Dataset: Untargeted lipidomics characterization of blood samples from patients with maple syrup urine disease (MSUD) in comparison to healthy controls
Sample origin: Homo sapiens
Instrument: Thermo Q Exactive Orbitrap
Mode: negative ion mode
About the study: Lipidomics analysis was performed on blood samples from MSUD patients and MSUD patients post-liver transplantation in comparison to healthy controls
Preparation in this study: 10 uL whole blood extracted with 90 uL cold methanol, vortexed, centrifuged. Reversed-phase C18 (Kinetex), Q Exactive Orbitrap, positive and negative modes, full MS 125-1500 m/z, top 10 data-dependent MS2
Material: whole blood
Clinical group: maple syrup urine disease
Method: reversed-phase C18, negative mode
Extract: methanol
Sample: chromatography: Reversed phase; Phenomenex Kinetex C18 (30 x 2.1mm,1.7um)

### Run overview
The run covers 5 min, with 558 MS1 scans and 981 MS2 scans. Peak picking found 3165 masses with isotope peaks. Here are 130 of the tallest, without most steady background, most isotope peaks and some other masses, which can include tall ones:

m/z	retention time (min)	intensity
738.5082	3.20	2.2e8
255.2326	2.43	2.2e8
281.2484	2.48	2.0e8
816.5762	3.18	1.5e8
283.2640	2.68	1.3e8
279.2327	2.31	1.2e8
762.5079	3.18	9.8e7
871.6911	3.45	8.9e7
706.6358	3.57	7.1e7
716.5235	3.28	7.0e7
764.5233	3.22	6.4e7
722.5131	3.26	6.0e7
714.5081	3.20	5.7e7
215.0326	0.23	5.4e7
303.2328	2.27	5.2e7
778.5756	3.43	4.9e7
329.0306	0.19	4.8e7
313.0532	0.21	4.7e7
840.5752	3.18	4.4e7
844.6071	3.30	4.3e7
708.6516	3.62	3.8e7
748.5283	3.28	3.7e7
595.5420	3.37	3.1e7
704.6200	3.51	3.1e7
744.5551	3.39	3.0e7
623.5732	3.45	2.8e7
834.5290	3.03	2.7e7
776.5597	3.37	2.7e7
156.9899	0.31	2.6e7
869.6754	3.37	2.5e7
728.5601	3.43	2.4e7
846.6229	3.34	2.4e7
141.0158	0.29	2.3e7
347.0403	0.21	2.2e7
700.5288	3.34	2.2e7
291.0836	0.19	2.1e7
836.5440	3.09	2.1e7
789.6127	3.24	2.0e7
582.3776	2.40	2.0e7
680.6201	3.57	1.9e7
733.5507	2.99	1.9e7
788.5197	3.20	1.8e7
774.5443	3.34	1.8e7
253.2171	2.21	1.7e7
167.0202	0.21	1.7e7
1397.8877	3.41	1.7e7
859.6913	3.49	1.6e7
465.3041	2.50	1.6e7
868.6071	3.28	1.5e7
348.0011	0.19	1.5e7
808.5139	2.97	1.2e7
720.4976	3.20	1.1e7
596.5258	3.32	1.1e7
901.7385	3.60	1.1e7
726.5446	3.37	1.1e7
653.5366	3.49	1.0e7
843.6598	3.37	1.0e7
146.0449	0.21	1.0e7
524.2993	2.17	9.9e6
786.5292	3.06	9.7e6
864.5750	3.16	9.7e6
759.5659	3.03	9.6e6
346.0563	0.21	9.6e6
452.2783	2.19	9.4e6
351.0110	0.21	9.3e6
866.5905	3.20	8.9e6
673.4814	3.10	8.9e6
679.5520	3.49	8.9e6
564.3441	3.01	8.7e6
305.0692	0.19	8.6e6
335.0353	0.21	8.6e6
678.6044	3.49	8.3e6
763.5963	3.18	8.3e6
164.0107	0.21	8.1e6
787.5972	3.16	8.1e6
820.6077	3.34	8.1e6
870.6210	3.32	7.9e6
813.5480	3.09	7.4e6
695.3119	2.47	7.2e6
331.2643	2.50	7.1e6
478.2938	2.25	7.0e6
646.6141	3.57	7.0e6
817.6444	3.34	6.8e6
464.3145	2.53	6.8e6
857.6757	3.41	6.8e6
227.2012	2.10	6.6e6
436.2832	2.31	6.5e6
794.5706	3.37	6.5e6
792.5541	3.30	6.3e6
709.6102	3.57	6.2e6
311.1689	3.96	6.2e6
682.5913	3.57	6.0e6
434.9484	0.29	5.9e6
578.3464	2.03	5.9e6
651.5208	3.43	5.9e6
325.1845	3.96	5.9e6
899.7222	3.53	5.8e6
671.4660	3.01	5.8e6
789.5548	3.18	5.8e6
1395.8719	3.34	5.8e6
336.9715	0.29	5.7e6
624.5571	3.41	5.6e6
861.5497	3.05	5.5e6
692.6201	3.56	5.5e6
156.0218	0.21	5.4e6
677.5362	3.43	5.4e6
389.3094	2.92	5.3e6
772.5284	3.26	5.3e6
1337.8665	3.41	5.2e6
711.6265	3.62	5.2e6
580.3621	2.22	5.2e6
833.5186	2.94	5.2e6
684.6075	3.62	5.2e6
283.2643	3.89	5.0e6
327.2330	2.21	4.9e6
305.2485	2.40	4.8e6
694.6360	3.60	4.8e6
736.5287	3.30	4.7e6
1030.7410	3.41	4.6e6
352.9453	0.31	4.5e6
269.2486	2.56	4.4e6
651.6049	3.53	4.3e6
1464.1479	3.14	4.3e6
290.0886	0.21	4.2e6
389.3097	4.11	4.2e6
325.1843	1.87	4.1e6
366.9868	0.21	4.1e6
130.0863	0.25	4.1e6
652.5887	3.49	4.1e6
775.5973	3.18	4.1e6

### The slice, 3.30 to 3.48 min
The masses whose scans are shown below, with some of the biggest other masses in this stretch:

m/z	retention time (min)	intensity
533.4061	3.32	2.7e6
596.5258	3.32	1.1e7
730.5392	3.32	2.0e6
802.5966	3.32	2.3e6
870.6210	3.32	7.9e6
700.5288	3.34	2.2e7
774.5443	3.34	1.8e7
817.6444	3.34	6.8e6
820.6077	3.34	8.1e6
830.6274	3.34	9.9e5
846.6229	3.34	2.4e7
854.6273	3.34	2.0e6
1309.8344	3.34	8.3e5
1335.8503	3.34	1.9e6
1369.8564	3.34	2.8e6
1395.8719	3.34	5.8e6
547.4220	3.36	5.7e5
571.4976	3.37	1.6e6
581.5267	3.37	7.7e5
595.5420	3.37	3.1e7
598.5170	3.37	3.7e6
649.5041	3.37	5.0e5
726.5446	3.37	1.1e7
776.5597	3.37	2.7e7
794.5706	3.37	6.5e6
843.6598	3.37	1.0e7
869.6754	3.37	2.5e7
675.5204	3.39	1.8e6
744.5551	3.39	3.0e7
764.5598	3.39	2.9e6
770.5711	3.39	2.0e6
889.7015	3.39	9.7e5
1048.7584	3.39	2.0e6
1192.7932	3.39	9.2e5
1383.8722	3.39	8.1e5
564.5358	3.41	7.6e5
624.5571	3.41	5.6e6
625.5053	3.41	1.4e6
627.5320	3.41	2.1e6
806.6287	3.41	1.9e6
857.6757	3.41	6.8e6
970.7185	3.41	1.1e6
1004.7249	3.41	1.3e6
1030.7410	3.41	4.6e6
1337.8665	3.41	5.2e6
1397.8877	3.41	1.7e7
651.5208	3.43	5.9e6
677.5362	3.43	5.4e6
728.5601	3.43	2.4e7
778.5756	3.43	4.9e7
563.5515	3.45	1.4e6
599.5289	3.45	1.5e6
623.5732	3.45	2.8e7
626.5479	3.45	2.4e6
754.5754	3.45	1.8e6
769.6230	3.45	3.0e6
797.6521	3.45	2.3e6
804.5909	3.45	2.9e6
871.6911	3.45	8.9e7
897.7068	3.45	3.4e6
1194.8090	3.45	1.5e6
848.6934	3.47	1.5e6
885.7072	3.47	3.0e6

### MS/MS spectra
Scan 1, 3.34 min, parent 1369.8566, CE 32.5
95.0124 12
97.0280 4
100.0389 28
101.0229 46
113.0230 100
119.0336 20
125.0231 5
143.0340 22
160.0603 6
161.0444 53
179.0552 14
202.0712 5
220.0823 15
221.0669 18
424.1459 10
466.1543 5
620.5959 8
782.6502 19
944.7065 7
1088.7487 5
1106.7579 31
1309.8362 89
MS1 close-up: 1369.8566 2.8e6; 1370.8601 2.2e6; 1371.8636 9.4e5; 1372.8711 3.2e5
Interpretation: Best ion formula, uncertain: C68H125N2O25-. Estimated probability 0.84.
Peaks: m/z 1309.8362 C66H121N2O23- (loss of C2H4O2); m/z 1106.7579 C58H108NO18-; m/z 1088.7487 C58H106NO17-; m/z 424.1459 C16H26NO12-; m/z 221.0669 C8H13O7-; m/z 220.0823 C8H14NO6-; m/z 202.0712 C8H12NO5-; m/z 179.0552 C6H11O6-; m/z 161.0444 C6H9O5-; m/z 143.0340 C6H7O4-

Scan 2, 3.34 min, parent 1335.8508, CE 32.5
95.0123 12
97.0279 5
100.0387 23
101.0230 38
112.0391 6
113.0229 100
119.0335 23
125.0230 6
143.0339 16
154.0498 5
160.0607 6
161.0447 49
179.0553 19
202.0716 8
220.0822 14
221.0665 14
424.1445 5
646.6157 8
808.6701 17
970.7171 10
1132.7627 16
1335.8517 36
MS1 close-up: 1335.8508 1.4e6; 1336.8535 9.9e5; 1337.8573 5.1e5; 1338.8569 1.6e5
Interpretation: Best ion formula, uncertain: C68H123N2O23-.

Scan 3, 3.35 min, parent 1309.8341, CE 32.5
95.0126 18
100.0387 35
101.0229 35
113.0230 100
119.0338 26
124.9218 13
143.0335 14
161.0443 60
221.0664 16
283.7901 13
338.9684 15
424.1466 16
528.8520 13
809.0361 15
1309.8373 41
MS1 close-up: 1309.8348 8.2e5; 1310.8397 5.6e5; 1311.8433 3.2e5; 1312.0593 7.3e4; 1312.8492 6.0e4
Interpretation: Comes out with scan 1, whose fragments include this mass, so it may be a piece broken off in the ion source. From this scan alone: Ion formula C66H121N2O23-; adduct and structure open.

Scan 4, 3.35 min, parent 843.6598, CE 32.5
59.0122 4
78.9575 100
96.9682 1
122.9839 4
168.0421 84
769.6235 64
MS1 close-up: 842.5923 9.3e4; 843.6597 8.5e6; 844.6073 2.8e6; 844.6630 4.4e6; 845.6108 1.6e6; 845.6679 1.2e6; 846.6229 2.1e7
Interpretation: Best ion formula, uncertain: C47H92N2O8P-. Estimated probability 0.82. Likely class: Sphingolipids.
Peaks: m/z 769.6235 C44H86N2O6P- (loss of C3H6O2); m/z 168.0421 C4H11NO4P-

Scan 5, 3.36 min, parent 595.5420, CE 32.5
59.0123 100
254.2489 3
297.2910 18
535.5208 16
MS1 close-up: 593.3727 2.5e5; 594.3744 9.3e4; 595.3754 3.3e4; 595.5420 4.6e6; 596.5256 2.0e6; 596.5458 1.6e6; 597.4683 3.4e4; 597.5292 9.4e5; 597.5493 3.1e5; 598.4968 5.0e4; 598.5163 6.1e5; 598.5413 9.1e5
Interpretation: C36H71N2O4-; most likely C34H68N2O2 as [M+CH3COO]-. No structure assigned. Much of the strong signal is not assigned to this ion.

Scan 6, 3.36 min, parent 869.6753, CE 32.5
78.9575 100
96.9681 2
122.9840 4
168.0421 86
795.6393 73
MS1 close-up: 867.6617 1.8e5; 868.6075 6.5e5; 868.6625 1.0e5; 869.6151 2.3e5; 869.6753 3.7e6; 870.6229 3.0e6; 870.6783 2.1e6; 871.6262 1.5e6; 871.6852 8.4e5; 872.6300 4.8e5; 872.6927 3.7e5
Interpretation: Ion formula C49H94N2O8P-; adduct and structure open. Estimated probability 1.00. Likely class: Sphingolipids.
Peaks: m/z 795.6393 C46H88N2O6P- (loss of C3H6O2); m/z 168.0421 C4H11NO4P-

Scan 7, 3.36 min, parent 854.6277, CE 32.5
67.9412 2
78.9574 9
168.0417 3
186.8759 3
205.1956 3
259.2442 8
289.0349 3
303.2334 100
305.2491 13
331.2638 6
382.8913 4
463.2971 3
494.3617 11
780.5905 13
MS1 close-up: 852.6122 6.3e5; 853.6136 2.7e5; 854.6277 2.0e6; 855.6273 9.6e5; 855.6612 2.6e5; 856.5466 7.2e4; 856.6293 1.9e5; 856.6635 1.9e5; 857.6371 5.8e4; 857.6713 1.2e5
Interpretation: Likely the lipid PC O-38:4 (C46H86NO7P, [M+CH3COO]-). Estimated probability 0.83.
Peaks: m/z 780.5905 C45H83NO7P- (loss of C3H6O2); m/z 494.3617 C25H53NO6P-; m/z 331.2638 C22H35O2-; m/z 305.2491 C20H33O2-; m/z 303.2334 C20H31O2-

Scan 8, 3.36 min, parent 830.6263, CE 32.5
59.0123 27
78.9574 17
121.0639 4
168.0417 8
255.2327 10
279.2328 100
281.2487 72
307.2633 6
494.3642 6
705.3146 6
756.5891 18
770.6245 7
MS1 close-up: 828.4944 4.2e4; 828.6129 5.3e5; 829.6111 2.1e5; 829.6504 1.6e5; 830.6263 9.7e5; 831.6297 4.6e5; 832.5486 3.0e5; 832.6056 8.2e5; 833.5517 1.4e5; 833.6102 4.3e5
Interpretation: C46H89NO9P-; most likely C44H86NO7P as [M+CH3COO]-. No structure assigned. Estimated probability 0.87. Likely class: Glycerophospholipids.
Peaks: m/z 756.5891 C43H83NO7P- (loss of C3H6O2); m/z 307.2633 C20H35O2-; m/z 281.2487 C18H33O2-; m/z 279.2328 C18H31O2-; m/z 255.2327 C16H31O2-

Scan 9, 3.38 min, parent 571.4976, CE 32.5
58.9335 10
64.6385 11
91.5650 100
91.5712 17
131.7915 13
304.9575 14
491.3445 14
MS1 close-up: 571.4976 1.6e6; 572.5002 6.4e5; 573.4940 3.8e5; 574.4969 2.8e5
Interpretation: Comes out with scan 5, and the two masses fit one molecule, C34H68N2O2, as [M+CH3COO]- there and [M+Cl]- here. The ion is then C34H68ClN2O2-.

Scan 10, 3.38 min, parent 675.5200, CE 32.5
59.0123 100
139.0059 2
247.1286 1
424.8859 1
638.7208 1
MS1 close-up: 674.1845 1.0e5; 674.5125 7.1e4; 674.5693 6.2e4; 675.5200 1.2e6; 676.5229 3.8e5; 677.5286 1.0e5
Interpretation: Best ion formula, uncertain: C41H71O7-. This scan alone may not settle the call. Much of the strong signal is not assigned to this ion.

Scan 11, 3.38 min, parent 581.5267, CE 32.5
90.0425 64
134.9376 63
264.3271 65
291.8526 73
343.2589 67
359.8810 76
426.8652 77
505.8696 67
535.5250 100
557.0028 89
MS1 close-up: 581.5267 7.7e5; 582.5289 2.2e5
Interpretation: Elutes with scan 5, and together they fit one molecule, C34H68N2O2, as [M+CH3COO]- there and [M+HCOO]- here. The ion is then C35H69N2O4-.

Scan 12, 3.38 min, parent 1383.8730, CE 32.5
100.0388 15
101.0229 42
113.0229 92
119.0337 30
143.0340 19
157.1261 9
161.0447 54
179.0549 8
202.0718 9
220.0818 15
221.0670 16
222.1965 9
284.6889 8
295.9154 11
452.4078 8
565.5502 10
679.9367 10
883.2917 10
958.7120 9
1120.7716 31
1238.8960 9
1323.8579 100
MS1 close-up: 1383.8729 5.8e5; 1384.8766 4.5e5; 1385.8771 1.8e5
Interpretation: Best ion formula, uncertain: C69H127N2O25-. This spectrum alone may not be enough to confirm it.

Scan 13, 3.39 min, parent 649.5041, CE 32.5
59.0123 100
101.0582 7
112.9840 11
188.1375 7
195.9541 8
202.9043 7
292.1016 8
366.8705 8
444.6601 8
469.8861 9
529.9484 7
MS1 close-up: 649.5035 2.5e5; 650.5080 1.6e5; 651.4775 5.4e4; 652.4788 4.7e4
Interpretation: Best ion formula, uncertain: C39H69O7-. This scan alone may not settle the call. Much of the strong signal is not assigned to this ion.

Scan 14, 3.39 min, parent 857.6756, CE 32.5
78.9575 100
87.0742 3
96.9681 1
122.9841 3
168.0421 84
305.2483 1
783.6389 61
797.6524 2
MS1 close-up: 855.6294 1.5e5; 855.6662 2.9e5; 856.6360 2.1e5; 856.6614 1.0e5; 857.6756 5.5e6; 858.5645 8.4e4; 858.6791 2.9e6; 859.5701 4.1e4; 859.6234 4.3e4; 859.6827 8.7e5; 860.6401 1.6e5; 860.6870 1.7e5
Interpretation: Ion formula C48H94N2O8P-; adduct and structure open. Estimated probability 0.98. Likely class: Sphingolipids.
Peaks: m/z 783.6389 C45H88N2O6P- (loss of C3H6O2); m/z 168.0421 C4H11NO4P-

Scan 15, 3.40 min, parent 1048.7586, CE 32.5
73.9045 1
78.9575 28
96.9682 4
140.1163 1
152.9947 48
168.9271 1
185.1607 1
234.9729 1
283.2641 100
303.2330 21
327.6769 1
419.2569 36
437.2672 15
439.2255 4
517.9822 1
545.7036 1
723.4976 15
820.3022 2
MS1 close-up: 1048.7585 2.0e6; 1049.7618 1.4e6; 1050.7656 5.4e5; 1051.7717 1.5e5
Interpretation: Best ion formula, uncertain: C58H108NNaO11P-. This ion alone may not settle the call. Estimated probability 0.51.
Peaks: m/z 723.4976 C41H72O8P-; m/z 303.2330 C20H31O2-; m/z 283.2641 C18H35O2-

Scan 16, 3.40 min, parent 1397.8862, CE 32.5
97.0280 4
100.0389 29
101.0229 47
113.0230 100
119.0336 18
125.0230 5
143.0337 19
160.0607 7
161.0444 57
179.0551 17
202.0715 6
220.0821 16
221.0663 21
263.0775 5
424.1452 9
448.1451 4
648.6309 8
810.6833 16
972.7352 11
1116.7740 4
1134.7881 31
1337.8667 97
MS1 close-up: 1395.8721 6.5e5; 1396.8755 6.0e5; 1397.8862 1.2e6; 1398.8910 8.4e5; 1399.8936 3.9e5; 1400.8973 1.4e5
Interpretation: Comes out with scan 12, and the two masses fit one molecule, C68H126N2O23, as [M+HCOO]- there and [M+CH3COO]- here. The ion is then C70H129N2O25-.
Peaks: m/z 1337.8667 C68H125N2O23- (loss of C2H4O2); m/z 1134.7881 C60H112NO18-; m/z 972.7352 C54H102NO13-; m/z 448.1451 C18H26NO12-; m/z 424.1452 C16H26NO12-; m/z 263.0775 C10H15O8-; m/z 221.0663 C8H13O7-; m/z 220.0821 C8H14NO6-; m/z 202.0715 C8H12NO5-; m/z 179.0551 C6H11O6-; m/z 161.0444 C6H9O5-; m/z 160.0607 C6H10NO4-

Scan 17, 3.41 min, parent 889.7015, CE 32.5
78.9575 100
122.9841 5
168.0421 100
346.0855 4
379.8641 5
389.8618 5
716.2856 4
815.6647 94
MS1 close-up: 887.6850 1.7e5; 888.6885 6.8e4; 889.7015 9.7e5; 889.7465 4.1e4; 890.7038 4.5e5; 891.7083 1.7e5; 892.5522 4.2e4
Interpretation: Ion formula C49H98N2O9P-; adduct and structure open. Estimated probability 0.97. Likely class: Sphingolipids.
Peaks: m/z 815.6647 C46H92N2O7P- (loss of C3H6O2); m/z 168.0421 C4H11NO4P-

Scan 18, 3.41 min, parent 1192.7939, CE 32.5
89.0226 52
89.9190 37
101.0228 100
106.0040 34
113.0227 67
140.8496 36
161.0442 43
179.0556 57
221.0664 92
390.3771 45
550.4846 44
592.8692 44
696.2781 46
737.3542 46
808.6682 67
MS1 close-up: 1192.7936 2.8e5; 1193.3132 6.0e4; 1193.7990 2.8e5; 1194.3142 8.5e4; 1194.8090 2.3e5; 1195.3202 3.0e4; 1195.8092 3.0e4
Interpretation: Ion formula C62H114NO20-; adduct and structure open. This scan alone may not settle the call. Much of the strong signal is not assigned to this ion.

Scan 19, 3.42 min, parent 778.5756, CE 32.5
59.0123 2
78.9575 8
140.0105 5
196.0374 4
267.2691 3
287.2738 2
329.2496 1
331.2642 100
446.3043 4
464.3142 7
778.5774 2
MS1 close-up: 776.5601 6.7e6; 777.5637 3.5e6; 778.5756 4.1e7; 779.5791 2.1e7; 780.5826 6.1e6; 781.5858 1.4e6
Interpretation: Tentatively the lipid PE O-40:5 (C45H82NO7P, [M-H]-). Estimated probability 0.52.
Peaks: m/z 778.5774 C45H81NO7P- (precursor); m/z 464.3142 C23H47NO6P-; m/z 446.3043 C23H45NO5P-; m/z 331.2642 C22H35O2-; m/z 196.0374 C5H11NO5P-

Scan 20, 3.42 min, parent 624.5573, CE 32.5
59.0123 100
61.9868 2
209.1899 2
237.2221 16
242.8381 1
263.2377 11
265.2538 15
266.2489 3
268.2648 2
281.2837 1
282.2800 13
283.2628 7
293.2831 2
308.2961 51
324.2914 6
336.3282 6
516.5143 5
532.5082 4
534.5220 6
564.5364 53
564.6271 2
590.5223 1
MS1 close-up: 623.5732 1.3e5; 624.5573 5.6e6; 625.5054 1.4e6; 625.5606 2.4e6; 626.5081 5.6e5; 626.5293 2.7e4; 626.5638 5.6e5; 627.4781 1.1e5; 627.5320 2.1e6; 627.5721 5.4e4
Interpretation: Ion formula C38H74NO5-; adduct and structure open. Estimated probability 1.00. Likely class: Sphingolipids.
Peaks: m/z 564.5364 C36H70NO3- (loss of C2H4O2); m/z 516.5143 C35H66NO- (loss of C3H8O4); m/z 324.2914 C20H38NO2-; m/z 308.2961 C20H38NO-; m/z 282.2800 C18H36NO-; m/z 265.2538 C18H33O-; m/z 263.2377 C18H31O-; m/z 237.2221 C16H29O-

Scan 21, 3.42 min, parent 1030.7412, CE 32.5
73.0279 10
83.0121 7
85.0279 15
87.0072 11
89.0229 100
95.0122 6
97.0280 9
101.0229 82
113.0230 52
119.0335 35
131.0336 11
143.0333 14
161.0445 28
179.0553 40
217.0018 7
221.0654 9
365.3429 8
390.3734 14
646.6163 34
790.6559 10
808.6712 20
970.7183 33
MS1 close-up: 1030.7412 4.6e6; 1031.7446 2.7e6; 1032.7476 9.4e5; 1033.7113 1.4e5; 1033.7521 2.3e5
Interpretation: Ion formula C56H104NO15-; adduct and structure open.

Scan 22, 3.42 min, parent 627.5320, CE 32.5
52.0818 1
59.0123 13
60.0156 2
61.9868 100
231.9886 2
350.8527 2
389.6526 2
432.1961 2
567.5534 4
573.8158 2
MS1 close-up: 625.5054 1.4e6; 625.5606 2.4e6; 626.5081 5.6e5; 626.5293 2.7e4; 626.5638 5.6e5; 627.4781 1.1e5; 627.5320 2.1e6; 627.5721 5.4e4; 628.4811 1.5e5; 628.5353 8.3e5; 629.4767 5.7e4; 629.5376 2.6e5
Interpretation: Comes out with scan 20, and together they fit one molecule, C36H71NO3, as [M+CH3COO]- there and [M+NO3]- here. So this ion is probably C36H71N2O6-.

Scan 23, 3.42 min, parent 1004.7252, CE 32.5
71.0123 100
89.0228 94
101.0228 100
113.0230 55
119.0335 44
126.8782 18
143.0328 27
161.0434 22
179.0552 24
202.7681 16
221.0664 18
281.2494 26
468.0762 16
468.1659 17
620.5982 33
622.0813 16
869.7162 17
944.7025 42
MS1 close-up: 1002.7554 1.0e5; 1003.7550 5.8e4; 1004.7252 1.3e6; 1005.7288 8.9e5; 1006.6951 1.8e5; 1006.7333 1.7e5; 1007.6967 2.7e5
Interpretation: Best ion formula, uncertain: C54H102NO15-. This scan alone may not settle the call. Much of the strong signal is not assigned to this ion.

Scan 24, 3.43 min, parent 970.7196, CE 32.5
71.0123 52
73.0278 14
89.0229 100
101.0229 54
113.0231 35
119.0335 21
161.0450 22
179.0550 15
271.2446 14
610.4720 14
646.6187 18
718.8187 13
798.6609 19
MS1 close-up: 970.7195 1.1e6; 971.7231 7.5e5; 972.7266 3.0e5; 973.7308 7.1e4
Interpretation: Comes out with scan 21, which has this ion among its fragments, so it may be a piece broken off in the ion source. Going by this scan only: Best ion formula, uncertain: C54H100NO13-. This ion alone may not settle the call.

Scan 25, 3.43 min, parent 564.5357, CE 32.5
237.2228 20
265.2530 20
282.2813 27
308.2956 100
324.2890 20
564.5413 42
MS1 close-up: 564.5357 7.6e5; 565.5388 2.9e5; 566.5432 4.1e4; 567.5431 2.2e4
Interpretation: Comes out with scan 20, and together they fit one molecule, C36H71NO3, as [M+CH3COO]- there and [M-H]- here. [M-H]- of Cer 36:1;O2, C36H71NO3; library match, given at the level the spectrum supports. Sum composition; the individual chains are not resolved.
Peaks: m/z 564.5413 C36H70NO3- (precursor); m/z 308.2956 C20H38NO-; m/z 265.2530 C18H33O-; m/z 237.2228 C16H29O-

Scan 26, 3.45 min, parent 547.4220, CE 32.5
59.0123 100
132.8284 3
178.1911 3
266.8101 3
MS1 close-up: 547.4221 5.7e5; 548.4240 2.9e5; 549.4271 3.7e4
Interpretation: Best ion formula, uncertain: C30H59O8-. Much of the strong signal is not assigned to this ion.

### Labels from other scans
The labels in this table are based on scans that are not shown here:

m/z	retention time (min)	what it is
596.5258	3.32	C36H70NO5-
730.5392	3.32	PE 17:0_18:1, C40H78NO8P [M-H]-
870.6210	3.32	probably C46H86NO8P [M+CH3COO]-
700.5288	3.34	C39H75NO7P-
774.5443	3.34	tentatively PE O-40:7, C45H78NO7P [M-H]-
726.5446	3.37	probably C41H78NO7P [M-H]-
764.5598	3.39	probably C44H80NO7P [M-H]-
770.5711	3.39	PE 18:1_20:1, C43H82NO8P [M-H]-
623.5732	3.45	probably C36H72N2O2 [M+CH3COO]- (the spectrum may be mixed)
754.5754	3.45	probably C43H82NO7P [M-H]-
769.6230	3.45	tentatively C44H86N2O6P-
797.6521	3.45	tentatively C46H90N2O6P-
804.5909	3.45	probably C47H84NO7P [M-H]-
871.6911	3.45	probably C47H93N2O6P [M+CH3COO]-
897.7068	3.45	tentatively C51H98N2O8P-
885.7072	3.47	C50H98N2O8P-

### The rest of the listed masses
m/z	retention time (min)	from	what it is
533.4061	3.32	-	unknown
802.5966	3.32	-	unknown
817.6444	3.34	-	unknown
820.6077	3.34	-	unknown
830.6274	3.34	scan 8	probably C44H86NO7P [M+CH3COO]-
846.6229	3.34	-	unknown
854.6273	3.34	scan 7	likely PC O-38:4, C46H86NO7P [M+CH3COO]-
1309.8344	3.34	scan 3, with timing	C66H121N2O23-, probably an in-source fragment of the molecule that gives 1369.8564 (tentatively C68H125N2O25-)
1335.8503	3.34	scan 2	tentatively C68H123N2O23-
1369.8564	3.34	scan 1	tentatively C68H125N2O25-
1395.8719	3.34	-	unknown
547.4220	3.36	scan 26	tentatively C30H59O8- (the spectrum may be mixed)
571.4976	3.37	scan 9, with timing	probably [M+Cl]- of the molecule that gives 595.5420 (C34H68N2O2)
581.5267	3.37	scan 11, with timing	probably [M+HCOO]- of the molecule that gives 595.5420 (C34H68N2O2)
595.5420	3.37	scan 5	probably C34H68N2O2 [M+CH3COO]- (the spectrum may be mixed)
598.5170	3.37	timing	probably [M+NO3]- of the molecule that gives 595.5420 (C34H68N2O2)
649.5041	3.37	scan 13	tentatively C39H69O7- (the spectrum may be mixed)
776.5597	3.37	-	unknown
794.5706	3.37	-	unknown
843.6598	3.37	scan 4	tentatively C47H92N2O8P-
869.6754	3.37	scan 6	C49H94N2O8P-
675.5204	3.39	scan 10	tentatively C41H71O7- (the spectrum may be mixed)
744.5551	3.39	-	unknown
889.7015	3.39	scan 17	C49H98N2O9P-
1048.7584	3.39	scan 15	tentatively C58H108NNaO11P-
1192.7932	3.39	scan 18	probably C62H114NO20- (the spectrum may be mixed)
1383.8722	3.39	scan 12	tentatively C69H127N2O25-, which with 1337.8665 and 1397.8877 fits [M+HCOO]- of C68H126N2O23
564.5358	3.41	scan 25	putatively Cer 36:1;O2, C36H71NO3 [M-H]-
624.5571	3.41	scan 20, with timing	probably [M+CH3COO]- of the molecule that gives 564.5358 (putatively Cer 36:1;O2)
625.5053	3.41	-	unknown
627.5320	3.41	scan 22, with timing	probably [M+NO3]- of the molecule that gives 564.5358 (putatively Cer 36:1;O2)
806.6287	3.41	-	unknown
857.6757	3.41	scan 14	C48H94N2O8P-
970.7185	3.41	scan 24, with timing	C54H100NO13-, probably an in-source fragment of the molecule that gives 1030.7410 (C56H104NO15-)
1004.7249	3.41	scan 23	tentatively C54H102NO15- (the spectrum may be mixed)
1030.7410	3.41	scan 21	probably C56H104NO15-
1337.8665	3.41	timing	probably [M-H]- of the molecule that gives 1383.8722 (tentatively C68H126N2O23)
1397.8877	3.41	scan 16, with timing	probably [M+CH3COO]- of the molecule that gives 1383.8722 (tentatively C68H126N2O23)
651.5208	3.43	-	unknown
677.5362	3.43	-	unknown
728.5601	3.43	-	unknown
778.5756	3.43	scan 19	tentatively PE O-40:5, C45H82NO7P [M-H]-
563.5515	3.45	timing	probably [M-H]- of the molecule that gives 623.5732 (C36H72N2O2)
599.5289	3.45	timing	probably [M+Cl]- of the molecule that gives 623.5732 (C36H72N2O2)
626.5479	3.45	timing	probably [M+NO3]- of the molecule that gives 623.5732 (C36H72N2O2)
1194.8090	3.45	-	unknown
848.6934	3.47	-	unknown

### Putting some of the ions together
- At 3.37 min, 4 masses probably come from one molecule, C34H68N2O2: 595.5420 [M+CH3COO]-, 581.5267 [M+HCOO]-, 571.4976 [M+Cl]- and 598.5170 [M+NO3]-.
- At 3.39 min, 3 masses probably come from one molecule, C68H126N2O23: 1383.8722 [M+HCOO]-, 1337.8665 [M-H]- and 1397.8877 [M+CH3COO]-.
- At 3.41 min, 3 masses probably come from one molecule, putatively Cer 36:1;O2 (C36H71NO3): 564.5358 [M-H]-, 624.5571 [M+CH3COO]- and 627.5320 [M+NO3]-.
- At 3.45 min, 4 masses probably come from one molecule, C36H72N2O2: 623.5732 [M+CH3COO]-, 563.5515 [M-H]-, 599.5289 [M+Cl]- and 626.5479 [M+NO3]-.